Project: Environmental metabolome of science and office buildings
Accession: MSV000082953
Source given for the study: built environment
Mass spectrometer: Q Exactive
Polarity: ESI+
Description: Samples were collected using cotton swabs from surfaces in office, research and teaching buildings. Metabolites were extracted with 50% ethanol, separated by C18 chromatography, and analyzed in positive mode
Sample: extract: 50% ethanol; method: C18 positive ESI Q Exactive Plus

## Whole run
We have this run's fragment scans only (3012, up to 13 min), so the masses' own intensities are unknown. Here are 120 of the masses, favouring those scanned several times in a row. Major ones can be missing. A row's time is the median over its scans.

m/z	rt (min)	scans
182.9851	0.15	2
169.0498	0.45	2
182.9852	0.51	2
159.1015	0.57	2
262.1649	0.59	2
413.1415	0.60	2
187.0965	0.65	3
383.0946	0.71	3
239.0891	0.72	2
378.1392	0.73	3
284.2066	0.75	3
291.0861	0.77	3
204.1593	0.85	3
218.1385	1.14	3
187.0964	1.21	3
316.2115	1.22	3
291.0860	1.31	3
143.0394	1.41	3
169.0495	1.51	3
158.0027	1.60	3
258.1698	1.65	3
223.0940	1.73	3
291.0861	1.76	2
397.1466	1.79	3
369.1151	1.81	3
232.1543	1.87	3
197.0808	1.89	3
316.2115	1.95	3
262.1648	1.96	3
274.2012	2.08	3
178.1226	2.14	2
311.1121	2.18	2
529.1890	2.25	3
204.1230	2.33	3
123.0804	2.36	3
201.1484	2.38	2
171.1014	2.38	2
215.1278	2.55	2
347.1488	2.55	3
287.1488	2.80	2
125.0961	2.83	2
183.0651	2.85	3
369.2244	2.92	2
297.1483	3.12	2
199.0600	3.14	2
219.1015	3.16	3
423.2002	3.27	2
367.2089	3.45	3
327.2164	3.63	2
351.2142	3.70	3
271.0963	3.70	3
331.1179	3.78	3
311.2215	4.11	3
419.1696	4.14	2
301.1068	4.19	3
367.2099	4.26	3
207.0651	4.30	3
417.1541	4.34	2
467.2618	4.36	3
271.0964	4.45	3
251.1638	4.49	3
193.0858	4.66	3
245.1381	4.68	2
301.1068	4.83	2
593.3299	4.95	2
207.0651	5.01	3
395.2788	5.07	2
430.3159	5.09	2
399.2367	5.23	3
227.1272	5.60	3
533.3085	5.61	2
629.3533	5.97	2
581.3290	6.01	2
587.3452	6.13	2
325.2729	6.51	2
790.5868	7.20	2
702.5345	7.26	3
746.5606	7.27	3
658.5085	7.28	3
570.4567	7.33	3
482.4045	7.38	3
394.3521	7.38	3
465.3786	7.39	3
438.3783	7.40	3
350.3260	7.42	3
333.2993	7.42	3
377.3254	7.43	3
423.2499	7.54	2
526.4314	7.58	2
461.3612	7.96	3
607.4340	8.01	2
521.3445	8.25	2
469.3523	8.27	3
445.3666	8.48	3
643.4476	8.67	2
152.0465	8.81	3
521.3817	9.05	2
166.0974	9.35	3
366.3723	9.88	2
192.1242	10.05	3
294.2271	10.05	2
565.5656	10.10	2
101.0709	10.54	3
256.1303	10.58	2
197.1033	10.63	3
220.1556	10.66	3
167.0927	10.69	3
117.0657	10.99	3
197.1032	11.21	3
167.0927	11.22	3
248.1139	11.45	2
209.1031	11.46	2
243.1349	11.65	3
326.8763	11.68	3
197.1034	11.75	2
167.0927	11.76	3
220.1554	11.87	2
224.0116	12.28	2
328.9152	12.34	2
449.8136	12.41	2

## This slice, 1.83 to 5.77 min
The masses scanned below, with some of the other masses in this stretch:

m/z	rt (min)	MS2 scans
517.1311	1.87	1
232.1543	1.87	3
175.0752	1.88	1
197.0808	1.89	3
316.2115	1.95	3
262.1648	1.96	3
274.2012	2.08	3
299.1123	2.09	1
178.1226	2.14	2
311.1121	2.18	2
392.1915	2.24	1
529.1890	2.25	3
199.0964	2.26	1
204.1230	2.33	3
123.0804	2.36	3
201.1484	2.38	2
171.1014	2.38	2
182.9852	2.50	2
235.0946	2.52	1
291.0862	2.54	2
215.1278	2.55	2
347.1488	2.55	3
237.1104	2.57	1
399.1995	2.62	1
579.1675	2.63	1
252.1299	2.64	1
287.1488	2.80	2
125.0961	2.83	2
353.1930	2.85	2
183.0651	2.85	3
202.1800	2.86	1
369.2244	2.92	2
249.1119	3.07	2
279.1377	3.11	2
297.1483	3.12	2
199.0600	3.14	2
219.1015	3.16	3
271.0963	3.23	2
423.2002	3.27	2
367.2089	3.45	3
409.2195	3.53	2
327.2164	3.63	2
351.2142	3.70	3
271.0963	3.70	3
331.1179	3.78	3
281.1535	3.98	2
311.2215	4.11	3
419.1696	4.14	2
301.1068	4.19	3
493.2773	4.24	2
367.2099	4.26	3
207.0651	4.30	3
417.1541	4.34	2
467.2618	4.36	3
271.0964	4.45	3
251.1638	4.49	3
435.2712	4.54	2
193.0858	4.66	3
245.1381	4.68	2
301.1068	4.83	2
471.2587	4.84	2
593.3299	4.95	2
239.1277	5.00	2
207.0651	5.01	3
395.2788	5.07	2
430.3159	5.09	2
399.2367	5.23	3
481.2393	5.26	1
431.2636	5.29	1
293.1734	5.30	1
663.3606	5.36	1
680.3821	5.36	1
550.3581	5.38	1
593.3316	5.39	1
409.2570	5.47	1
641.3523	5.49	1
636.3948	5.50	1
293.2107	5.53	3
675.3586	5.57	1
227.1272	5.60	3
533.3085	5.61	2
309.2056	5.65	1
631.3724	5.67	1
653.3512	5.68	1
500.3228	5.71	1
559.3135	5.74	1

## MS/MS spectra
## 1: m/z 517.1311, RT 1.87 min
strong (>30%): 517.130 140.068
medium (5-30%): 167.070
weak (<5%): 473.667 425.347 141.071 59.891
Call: Best ion formula, uncertain: C20H30KO13+. This ion alone may not settle the call.

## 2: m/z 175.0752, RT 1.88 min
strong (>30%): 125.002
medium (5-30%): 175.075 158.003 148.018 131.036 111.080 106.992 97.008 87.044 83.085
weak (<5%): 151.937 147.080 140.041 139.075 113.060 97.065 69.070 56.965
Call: Best ion formula, uncertain: C11H11O2+. May be an in-source fragment. Some main peaks are unassigned, so the spectrum may be mixed.

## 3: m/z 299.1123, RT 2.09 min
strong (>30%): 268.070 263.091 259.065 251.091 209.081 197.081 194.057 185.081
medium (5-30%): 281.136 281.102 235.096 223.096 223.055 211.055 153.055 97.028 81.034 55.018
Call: Ion formula C14H19O7+; adduct and structure open. This scan alone may not settle the call. (p = 0.91).
Fragment ions:
- 281.102 C14H17O6+ loss of H2O
- 263.091 C14H15O5+ loss of 2 H2O
- 251.091 C13H15O5+ loss of CH4O2
- 235.096 C13H15O4+ loss of CH2O2 + H2O
- 223.096 C12H15O4+ loss of C2H4O3
- 209.081 C11H13O4+ loss of C3H6O3
- 197.081 C10H13O4+ loss of C4H6O3
- 194.057 C10H10O4+•
- 185.081 C9H13O4+ loss of C5H6O3
- 153.055 C8H9O3+ loss of C6H10O4
- 97.028 C5H5O2+
- 81.034 C5H5O+
- 55.018 C3H3O+

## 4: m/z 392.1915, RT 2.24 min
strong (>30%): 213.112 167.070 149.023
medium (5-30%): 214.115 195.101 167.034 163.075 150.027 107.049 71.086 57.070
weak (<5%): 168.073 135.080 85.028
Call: Tentatively Dihydrosyringin, COc1cc(CCCO)cc(OC)c1OC1OC(CO)C(O)C(O)C1O or a related isomer (C17H26O9, [M+NH4]+). (p = 0.52).
Ranked candidates for C17H26O9 [M+NH4]+:
- Dihydrosyringin, COc1cc(CCCO)cc(OC)c1OC1OC(CO)C(O)C(O)C1O (0.34)
- other (0.66)
Fragment ions:
- 213.112 C11H17O4+ loss of C6H13NO5
- 195.101 C11H15O3+ loss of C6H15NO6
- 167.070 C9H11O3+
- 167.034 C8H7O4+
- 163.075 C10H11O2+
- 149.023 C8H5O3+
- 135.080 C9H11O+
- 107.049 C7H7O+
- 71.086 C5H11+
- 57.070 C4H9+

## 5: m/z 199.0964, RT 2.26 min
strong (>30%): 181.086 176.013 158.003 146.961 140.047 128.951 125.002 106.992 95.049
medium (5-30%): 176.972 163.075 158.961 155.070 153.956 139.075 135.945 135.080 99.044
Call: Ion C10H15O4+, likely [M+H]+ of C10H14O4; structure open. Some main peaks are unassigned, so the spectrum may be mixed.

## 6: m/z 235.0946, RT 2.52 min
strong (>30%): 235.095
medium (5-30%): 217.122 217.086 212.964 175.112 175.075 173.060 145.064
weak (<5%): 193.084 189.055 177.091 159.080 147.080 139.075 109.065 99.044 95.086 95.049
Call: Ion formula C11H16NaO4+; adduct and structure open. This ion alone may not settle the call. (p = 0.94).
Fragment ions:
- 235.095 C11H16NaO4+ precursor
- 193.084 C9H14NaO3+ loss of C2H2O
- 177.091 C11H13O2+
- 175.075 C11H11O2+
- 159.080 C11H11O+
- 147.080 C10H11O+
- 145.064 C10H9O+
- 139.075 C8H11O2+ loss of C3H5NaO2
- 109.065 C7H9O+ loss of C4H7NaO3
- 99.044 C5H7O2+ loss of C6H9NaO2
- 95.086 C7H11+ loss of C4H5NaO4
- 95.049 C6H7O+ loss of C5H9NaO3

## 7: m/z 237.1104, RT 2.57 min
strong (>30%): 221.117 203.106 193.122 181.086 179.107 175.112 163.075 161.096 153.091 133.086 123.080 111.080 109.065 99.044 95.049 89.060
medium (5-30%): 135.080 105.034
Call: Best ion formula, uncertain: C13H17O4+. (p = 0.73).
Fragment ions:
- 193.122 C12H17O2+ loss of CO2
- 181.086 C10H13O3+ loss of C3H4O
- 179.107 C11H15O2+ loss of C2H2O2
- 175.112 C12H15O+ loss of CH2O3
- 163.075 C10H11O2+ loss of C3H6O2
- 161.096 C11H13O+ loss of C2H4O3
- 153.091 C9H13O2+ loss of C4H4O2
- 135.080 C9H11O+ loss of C4H6O3
- 133.086 C6H13O3+ loss of C7H4O
- 111.080 C7H11O+ loss of C6H6O3
- 109.065 C7H9O+ loss of C6H8O3
- 105.034 C7H5O+ loss of C6H12O3
- 99.044 C5H7O2+ loss of C8H10O2
- 95.049 C6H7O+ loss of C7H10O3
- 89.060 C4H9O2+ loss of C9H8O2

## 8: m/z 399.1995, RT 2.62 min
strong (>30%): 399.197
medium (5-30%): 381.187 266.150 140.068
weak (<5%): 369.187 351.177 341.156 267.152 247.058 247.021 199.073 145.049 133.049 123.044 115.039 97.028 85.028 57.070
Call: Ion C18H32NaO8+, likely [M+Na]+ of C18H32O8; structure open. (p = 0.85).
Fragment ions:
- 399.197 C18H32NaO8+ precursor
- 381.187 C18H30NaO7+ loss of H2O
- 369.187 C17H30NaO7+ loss of CH2O
- 351.177 C17H28NaO6+ loss of CH4O2
- 341.156 C15H26NaO7+ loss of C3H6O
- 145.049 C6H9O4+
- 133.049 C5H9O4+
- 123.044 C7H7O2+
- 115.039 C5H7O3+
- 97.028 C5H5O2+
- 85.028 C4H5O2+
- 57.070 C4H9+

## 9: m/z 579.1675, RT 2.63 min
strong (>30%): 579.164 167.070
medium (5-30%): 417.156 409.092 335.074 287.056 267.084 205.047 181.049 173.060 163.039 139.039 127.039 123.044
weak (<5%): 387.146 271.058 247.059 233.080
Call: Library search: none. No formula scored well. Small ions: 139.039 C7H7O3+, 127.039 C6H7O3+, 123.044 C7H7O2+.

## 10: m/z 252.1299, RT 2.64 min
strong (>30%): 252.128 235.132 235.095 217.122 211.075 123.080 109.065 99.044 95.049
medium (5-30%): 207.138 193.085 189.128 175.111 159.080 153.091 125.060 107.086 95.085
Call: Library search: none. No formula scored well. Small ions: 125.060 C7H9O2+, 109.065 C7H9O+, 99.044 C5H7O2+, 95.085 C7H11+, 95.049 C6H7O+.

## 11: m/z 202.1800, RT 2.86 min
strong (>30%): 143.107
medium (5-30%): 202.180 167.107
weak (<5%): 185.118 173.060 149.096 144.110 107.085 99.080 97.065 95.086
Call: Likely Hexanoylcholine, CCCCCC(=O)OCC[N+](C)(C)C (C11H24NO2, [M]+). (p = 0.71).
Ranked candidates for C11H24NO2 [M]+:
- Hexanoylcholine, CCCCCC(=O)OCC[N+](C)(C)C (0.71)
- other (0.29)
Fragment ions:
- 202.180 C11H24NO2+ precursor
- 143.107 C8H15O2+ from *CCOC(=O)CCCCC

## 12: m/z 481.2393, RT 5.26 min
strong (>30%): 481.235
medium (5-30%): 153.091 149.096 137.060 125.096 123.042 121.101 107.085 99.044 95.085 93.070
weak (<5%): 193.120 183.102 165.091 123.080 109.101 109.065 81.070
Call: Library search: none. Formula candidates: C23H38NaO9+, score 0.12. Small ions: 149.096 C10H13O+, 109.101 C8H13+, 109.065 C7H9O+, 107.085 C8H11+, 99.044 C5H7O2+, 95.085 C7H11+, 93.070 C7H9+, 81.070 C6H9+.

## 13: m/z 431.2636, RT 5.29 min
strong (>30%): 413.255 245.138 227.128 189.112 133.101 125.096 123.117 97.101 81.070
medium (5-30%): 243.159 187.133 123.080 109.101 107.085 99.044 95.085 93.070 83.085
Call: Best ion formula, uncertain: C22H39O8+. (p = 0.59).
Fragment ions:
- 413.255 C22H37O7+ loss of H2O
- 245.138 C12H21O5+ loss of C10H18O3
- 243.159 C13H23O4+ loss of C9H16O4
- 227.128 C12H19O4+
- 189.112 C9H17O4+
- 187.133 C10H19O3+
- 133.101 C10H13+
- 123.117 C9H15+
- 109.101 C8H13+
- 107.085 C8H11+
- 99.044 C5H7O2+
- 97.101 C7H13+
- 95.085 C7H11+
- 93.070 C7H9+
- 83.085 C6H11+
- 81.070 C6H9+

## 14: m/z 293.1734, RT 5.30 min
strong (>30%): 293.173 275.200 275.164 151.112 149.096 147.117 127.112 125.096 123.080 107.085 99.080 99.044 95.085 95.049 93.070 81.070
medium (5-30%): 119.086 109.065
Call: Ion formula C17H25O4+; adduct and structure open. (p = 0.99).
Fragment ions:
- 293.173 C17H25O4+ precursor
- 275.164 C17H23O3+ loss of H2O
- 151.112 C10H15O+ loss of C7H10O3
- 149.096 C10H13O+ loss of C7H12O3
- 147.117 C11H15+ loss of C6H10O4
- 127.112 C8H15O+ loss of C9H10O3
- 119.086 C9H11+ loss of C8H14O4
- 109.065 C7H9O+ loss of C10H16O3
- 107.085 C8H11+ loss of C9H14O4
- 99.080 C6H11O+ loss of C11H14O3
- 99.044 C5H7O2+ loss of C12H18O2
- 95.085 C7H11+ loss of C10H14O4
- 95.049 C6H7O+ loss of C11H18O3
- 93.070 C7H9+
- 81.070 C6H9+

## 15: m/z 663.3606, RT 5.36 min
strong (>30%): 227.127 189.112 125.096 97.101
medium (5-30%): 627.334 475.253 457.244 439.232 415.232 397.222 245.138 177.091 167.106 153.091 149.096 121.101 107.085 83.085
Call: Ion C32H55O14+, likely [M+H]+ of C32H54O14; structure open. (p = 0.88).
Fragment ions:
- 475.253 C23H39O10+ loss of C9H16O4
- 457.244 C23H37O9+
- 439.232 C23H35O8+
- 415.232 C21H35O8+
- 397.222 C21H33O7+
- 245.138 C12H21O5+
- 227.127 C12H19O4+
- 189.112 C9H17O4+
- 177.091 C11H13O2+
- 167.106 C10H15O2+
- 153.091 C9H13O2+
- 149.096 C10H13O+
- 107.085 C8H11+
- 97.101 C7H13+
- 83.085 C6H11+

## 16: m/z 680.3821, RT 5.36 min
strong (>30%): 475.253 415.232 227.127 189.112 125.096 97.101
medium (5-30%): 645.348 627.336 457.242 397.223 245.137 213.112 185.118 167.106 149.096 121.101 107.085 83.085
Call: Best ion formula, uncertain: C32H58NO14+.
Fragment ions:
- 645.348 C32H53O13+ loss of H2O + NH3
- 627.336 C32H51O12+ loss of 2 H2O + NH3
- 475.253 C23H39O10+
- 457.242 C23H37O9+
- 415.232 C21H35O8+
- 397.223 C21H33O7+
- 245.137 C12H21O5+
- 227.127 C12H19O4+
- 213.112 C11H17O4+
- 189.112 C9H17O4+
- 185.118 C10H17O3+
- 167.106 C10H15O2+
- 149.096 C10H13O+
- 107.085 C8H11+
- 97.101 C7H13+
- 83.085 C6H11+

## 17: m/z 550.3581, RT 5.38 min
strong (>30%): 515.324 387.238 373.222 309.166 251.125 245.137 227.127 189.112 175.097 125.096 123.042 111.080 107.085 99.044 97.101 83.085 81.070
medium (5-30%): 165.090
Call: Ion C27H52NO10+, likely [M+NH4]+ of C27H48O10; structure open. (p = 0.77).
Fragment ions:
- 387.238 C20H35O7+ loss of C7H17NO3
- 373.222 C19H33O7+ loss of C8H19NO3
- 245.137 C12H21O5+
- 227.127 C12H19O4+
- 189.112 C9H17O4+
- 175.097 C8H15O4+
- 111.080 C7H11O+
- 107.085 C8H11+
- 99.044 C5H7O2+
- 97.101 C7H13+
- 83.085 C6H11+
- 81.070 C6H9+

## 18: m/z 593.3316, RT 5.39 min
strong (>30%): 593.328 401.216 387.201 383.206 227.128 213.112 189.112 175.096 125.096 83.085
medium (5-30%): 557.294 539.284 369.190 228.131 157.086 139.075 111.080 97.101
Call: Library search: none. Formula candidates: C32H49O10+, score 0.78. If C32H49O10+: peaks explained: 539.284 C28H43O10+, 401.216 C20H33O8+, 387.201 C19H31O8+, 383.206 C20H31O7+, 369.190 C19H29O7+, 227.128 C12H19O4+, 213.112 C11H17O4+, 189.112 C9H17O4+, 175.096 C8H15O4+, 157.086 C8H13O3+, 139.075 C8H11O2+, 111.080 C7H11O+, 97.101 C7H13+, 83.085 C6H11+.

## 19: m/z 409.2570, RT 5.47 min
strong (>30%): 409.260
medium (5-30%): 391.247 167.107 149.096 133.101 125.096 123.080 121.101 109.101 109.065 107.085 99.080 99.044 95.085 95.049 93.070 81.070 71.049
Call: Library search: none. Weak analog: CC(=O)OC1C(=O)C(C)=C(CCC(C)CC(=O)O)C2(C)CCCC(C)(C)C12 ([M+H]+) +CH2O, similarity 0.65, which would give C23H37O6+. Formula candidates: C23H37O6+, score 0.88. If C23H37O6+: assigned ions: 391.247 C23H35O5+, 167.107 C10H15O2+, 149.096 C10H13O+, 133.101 C10H13+, 109.101 C8H13+, 109.065 C7H9O+, 107.085 C8H11+, 99.080 C6H11O+, 99.044 C5H7O2+, 95.085 C7H11+, 95.049 C6H7O+, 93.070 C7H9+, 81.070 C6H9+, 71.049 C4H7O+. Precursor loses H2O to 391.247.

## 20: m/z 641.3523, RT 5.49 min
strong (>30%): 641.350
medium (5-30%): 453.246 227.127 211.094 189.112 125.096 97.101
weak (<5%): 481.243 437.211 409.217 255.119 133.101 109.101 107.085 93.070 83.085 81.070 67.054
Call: Best ion formula, uncertain: C31H54NaO12+.
Fragment ions:
- 641.350 C31H54NaO12+ precursor
- 255.119 C11H20NaO5+
- 227.127 C12H19O4+
- 211.094 C9H16NaO4+
- 189.112 C9H17O4+
- 133.101 C10H13+
- 109.101 C8H13+
- 107.085 C8H11+
- 97.101 C7H13+
- 93.070 C7H9+
- 83.085 C6H11+
- 81.070 C6H9+
- 67.054 C5H7+

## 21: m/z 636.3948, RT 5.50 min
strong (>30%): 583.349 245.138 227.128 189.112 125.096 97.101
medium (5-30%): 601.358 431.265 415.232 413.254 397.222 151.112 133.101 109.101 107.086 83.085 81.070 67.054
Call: Best ion formula, uncertain: C31H58NO12+.
Fragment ions:
- 601.358 C31H53O11+ loss of H2O + NH3
- 583.349 C31H51O10+ loss of 2 H2O + NH3
- 415.232 C21H35O8+
- 413.254 C22H37O7+
- 245.138 C12H21O5+
- 227.128 C12H19O4+
- 189.112 C9H17O4+
- 151.112 C10H15O+
- 133.101 C10H13+
- 109.101 C8H13+
- 107.086 C8H11+
- 97.101 C7H13+
- 83.085 C6H11+
- 81.070 C6H9+
- 67.054 C5H7+

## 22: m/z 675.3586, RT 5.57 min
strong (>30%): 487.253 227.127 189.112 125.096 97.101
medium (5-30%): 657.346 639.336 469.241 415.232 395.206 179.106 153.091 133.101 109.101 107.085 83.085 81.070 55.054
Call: Ion C33H55O14+, likely [M+H]+ of C33H54O14; structure open. This scan alone may not settle the call. (p = 0.74).
Fragment ions:
- 657.346 C33H53O13+ loss of H2O
- 639.336 C33H51O12+ loss of 2 H2O
- 487.253 C24H39O10+ loss of C9H16O4
- 469.241 C24H37O9+
- 415.232 C21H35O8+
- 395.206 C21H31O7+
- 227.127 C12H19O4+
- 189.112 C9H17O4+
- 179.106 C11H15O2+
- 153.091 C9H13O2+
- 133.101 C10H13+
- 109.101 C8H13+
- 107.085 C8H11+
- 97.101 C7H13+
- 83.085 C6H11+
- 81.070 C6H9+
- 55.054 C4H7+

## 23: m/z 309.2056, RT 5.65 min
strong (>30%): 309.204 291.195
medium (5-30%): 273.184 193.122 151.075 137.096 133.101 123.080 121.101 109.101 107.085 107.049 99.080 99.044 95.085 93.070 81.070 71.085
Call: Tentatively the lipid FA 18:4;O2 (C18H28O4, [M+H]+). (p = 0.57).
Fragment ions:
- 309.204 C18H29O4+ precursor
- 291.195 C18H27O3+ loss of H2O
- 273.184 C18H25O2+ loss of 2 H2O
- 193.122 C12H17O2+ loss of C6H12O2
- 151.075 C9H11O2+ loss of C9H18O2
- 137.096 C9H13O+ loss of C9H16O3
- 133.101 C10H13+ loss of C8H16O4
- 109.101 C8H13+
- 107.085 C8H11+
- 107.049 C7H7O+
- 99.080 C6H11O+
- 99.044 C5H7O2+
- 95.085 C7H11+
- 93.070 C7H9+
- 81.070 C6H9+
- 71.085 C5H11+

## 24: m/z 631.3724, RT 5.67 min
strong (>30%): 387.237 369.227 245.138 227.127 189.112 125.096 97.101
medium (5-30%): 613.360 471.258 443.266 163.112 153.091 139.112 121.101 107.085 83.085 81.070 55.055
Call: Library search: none. No formula scored well. Small ions: 163.112 C11H15O+, 139.112 C9H15O+, 107.085 C8H11+, 97.101 C7H13+, 83.085 C6H11+, 81.070 C6H9+, 55.055 C4H7+.

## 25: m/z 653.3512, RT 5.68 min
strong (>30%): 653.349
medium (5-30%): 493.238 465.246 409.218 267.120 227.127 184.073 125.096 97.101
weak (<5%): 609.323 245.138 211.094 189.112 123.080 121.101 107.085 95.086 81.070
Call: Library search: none. No formula scored well. Small ions: 107.085 C8H11+, 97.101 C7H13+, 95.086 C7H11+, 81.070 C6H9+.

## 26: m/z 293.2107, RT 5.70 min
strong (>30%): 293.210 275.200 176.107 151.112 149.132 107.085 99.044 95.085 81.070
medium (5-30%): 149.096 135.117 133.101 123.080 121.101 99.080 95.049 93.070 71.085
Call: Ion formula C18H29O3+; adduct and structure open. (p = 1.00).
Fragment ions:
- 293.210 C18H29O3+ precursor
- 275.200 C18H27O2+ loss of H2O
- 151.112 C10H15O+ loss of C8H14O2
- 149.132 C11H17+ loss of C7H12O3
- 149.096 C10H13O+ loss of C8H16O2
- 135.117 C10H15+ loss of C8H14O3
- 133.101 C10H13+ loss of C8H16O3
- 107.085 C8H11+ loss of C10H18O3
- 99.080 C6H11O+ loss of C12H18O2
- 99.044 C5H7O2+ loss of C13H22O
- 95.085 C7H11+ loss of C11H18O3
- 95.049 C6H7O+ loss of C12H22O2
- 93.070 C7H9+
- 81.070 C6H9+
- 71.085 C5H11+

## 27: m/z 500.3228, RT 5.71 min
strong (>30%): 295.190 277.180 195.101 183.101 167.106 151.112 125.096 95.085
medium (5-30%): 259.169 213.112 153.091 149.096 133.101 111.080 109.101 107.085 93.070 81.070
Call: Ion C26H46NO8+, likely [M+NH4]+ of C26H42O8; structure open. This scan alone may not settle the call. (p = 0.76).
Fragment ions:
- 295.190 C17H27O4+
- 277.180 C17H25O3+
- 259.169 C17H23O2+
- 213.112 C11H17O4+
- 195.101 C11H15O3+
- 183.101 C10H15O3+
- 167.106 C10H15O2+
- 153.091 C9H13O2+
- 151.112 C10H15O+
- 149.096 C10H13O+
- 133.101 C10H13+
- 111.080 C7H11O+
- 109.101 C8H13+
- 107.085 C8H11+
- 95.085 C7H11+
- 93.070 C7H9+
- 81.070 C6H9+

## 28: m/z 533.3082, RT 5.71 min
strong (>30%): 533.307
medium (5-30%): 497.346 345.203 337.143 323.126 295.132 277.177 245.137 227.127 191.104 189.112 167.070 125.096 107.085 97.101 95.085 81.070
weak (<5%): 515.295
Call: Ion C28H46NaO8+, likely [M+Na]+ of C28H46O8; structure open. This scan alone may not settle the call. (p = 0.74).
Fragment ions:
- 533.307 C28H46NaO8+ precursor
- 345.203 C19H30NaO4+ loss of C9H16O4
- 277.177 C15H26NaO3+
- 245.137 C12H21O5+
- 227.127 C12H19O4+
- 191.104 C10H16NaO2+
- 189.112 C9H17O4+
- 167.070 C9H11O3+
- 107.085 C8H11+
- 97.101 C7H13+
- 95.085 C7H11+
- 81.070 C6H9+

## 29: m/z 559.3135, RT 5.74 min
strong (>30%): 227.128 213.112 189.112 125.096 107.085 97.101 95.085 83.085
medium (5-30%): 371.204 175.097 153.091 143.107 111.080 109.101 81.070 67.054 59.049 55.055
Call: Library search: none. Formula candidates: C25H51O11S+, score 0.20. Small ions: 153.091 C9H13O2+, 143.107 C8H15O2+, 111.080 C7H11O+, 109.101 C8H13+, 107.085 C8H11+, 97.101 C7H13+, 95.085 C7H11+, 83.085 C6H11+, 81.070 C6H9+, 67.054 C5H7+, 59.049 C3H7O+, 55.055 C4H7+.

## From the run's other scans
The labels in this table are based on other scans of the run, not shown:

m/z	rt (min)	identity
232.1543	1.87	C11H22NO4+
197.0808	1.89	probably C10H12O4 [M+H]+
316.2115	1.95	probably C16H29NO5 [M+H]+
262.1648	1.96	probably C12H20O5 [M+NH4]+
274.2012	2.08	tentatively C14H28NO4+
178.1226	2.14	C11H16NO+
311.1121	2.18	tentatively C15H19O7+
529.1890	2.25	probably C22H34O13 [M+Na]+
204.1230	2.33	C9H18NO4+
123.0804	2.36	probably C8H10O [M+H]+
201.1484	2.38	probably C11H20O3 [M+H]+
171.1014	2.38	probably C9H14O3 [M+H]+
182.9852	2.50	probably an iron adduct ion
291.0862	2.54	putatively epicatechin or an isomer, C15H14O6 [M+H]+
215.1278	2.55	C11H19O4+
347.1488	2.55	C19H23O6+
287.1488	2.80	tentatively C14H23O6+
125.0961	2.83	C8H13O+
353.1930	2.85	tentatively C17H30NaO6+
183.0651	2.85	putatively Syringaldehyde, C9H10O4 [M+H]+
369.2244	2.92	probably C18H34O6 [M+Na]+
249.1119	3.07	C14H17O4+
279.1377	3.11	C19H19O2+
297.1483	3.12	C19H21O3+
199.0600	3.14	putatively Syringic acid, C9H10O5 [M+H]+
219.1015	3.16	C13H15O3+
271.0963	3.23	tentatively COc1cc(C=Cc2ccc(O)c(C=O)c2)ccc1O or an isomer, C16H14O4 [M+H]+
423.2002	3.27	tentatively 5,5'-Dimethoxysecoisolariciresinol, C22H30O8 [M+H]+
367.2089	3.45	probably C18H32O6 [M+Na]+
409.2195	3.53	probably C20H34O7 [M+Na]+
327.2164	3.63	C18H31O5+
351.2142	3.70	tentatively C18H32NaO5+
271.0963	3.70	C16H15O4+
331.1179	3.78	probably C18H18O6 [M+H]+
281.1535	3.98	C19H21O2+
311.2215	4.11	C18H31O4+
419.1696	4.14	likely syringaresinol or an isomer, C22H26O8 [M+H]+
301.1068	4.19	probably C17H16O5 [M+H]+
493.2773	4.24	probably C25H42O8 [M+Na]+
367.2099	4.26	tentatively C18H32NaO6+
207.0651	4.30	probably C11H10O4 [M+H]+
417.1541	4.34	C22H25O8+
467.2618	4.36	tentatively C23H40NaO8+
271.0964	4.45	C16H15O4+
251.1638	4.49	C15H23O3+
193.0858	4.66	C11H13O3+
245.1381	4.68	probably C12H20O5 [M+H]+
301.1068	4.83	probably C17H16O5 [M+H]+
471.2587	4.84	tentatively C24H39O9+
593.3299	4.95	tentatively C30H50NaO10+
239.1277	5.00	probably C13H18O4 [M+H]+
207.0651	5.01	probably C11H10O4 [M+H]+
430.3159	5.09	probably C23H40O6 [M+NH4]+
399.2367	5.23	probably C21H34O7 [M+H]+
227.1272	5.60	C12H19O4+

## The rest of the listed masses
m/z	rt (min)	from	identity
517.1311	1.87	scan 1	tentatively C20H30KO13+
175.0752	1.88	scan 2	tentatively C11H11O2+ (the spectrum may be mixed)
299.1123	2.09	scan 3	probably C14H19O7+
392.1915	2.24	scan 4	tentatively Dihydrosyringin or an isomer, C17H26O9 [M+NH4]+
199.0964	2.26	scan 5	probably C10H14O4 [M+H]+ (the spectrum may be mixed)
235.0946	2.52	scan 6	probably C11H16NaO4+
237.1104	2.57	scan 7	tentatively C13H17O4+
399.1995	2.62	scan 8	probably C18H32O8 [M+Na]+
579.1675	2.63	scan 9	not assigned
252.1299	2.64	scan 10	not assigned
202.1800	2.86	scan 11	likely Hexanoylcholine, C11H24NO2 [M]+
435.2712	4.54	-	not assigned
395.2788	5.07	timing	probably [M+H-H2O]+ of the molecule that gives 430.3159 (C23H40O6)
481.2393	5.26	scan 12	not assigned
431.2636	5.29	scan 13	tentatively C22H39O8+
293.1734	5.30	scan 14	C17H25O4+
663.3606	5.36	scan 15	probably C32H54O14 [M+H]+
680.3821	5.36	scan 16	tentatively C32H58NO14+
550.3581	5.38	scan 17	probably C27H48O10 [M+NH4]+
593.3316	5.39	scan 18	not assigned
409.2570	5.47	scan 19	not assigned
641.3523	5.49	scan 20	tentatively C31H54NaO12+
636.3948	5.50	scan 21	tentatively C31H58NO12+
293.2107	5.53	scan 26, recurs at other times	C18H29O3+ (perhaps background, or a peak's tail)
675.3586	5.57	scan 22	probably C33H54O14 [M+H]+
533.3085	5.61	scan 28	probably C28H46O8 [M+Na]+
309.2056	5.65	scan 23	tentatively FA 18:4;O2, C18H28O4 [M+H]+
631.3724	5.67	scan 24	not assigned
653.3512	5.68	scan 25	not assigned
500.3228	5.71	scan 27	probably C26H42O8 [M+NH4]+
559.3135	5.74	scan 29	not assigned

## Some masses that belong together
- At 5.09 min, 2 masses probably come from one molecule, C23H40O6: 430.3159 [M+NH4]+ and 395.2788 [M+H-H2O]+.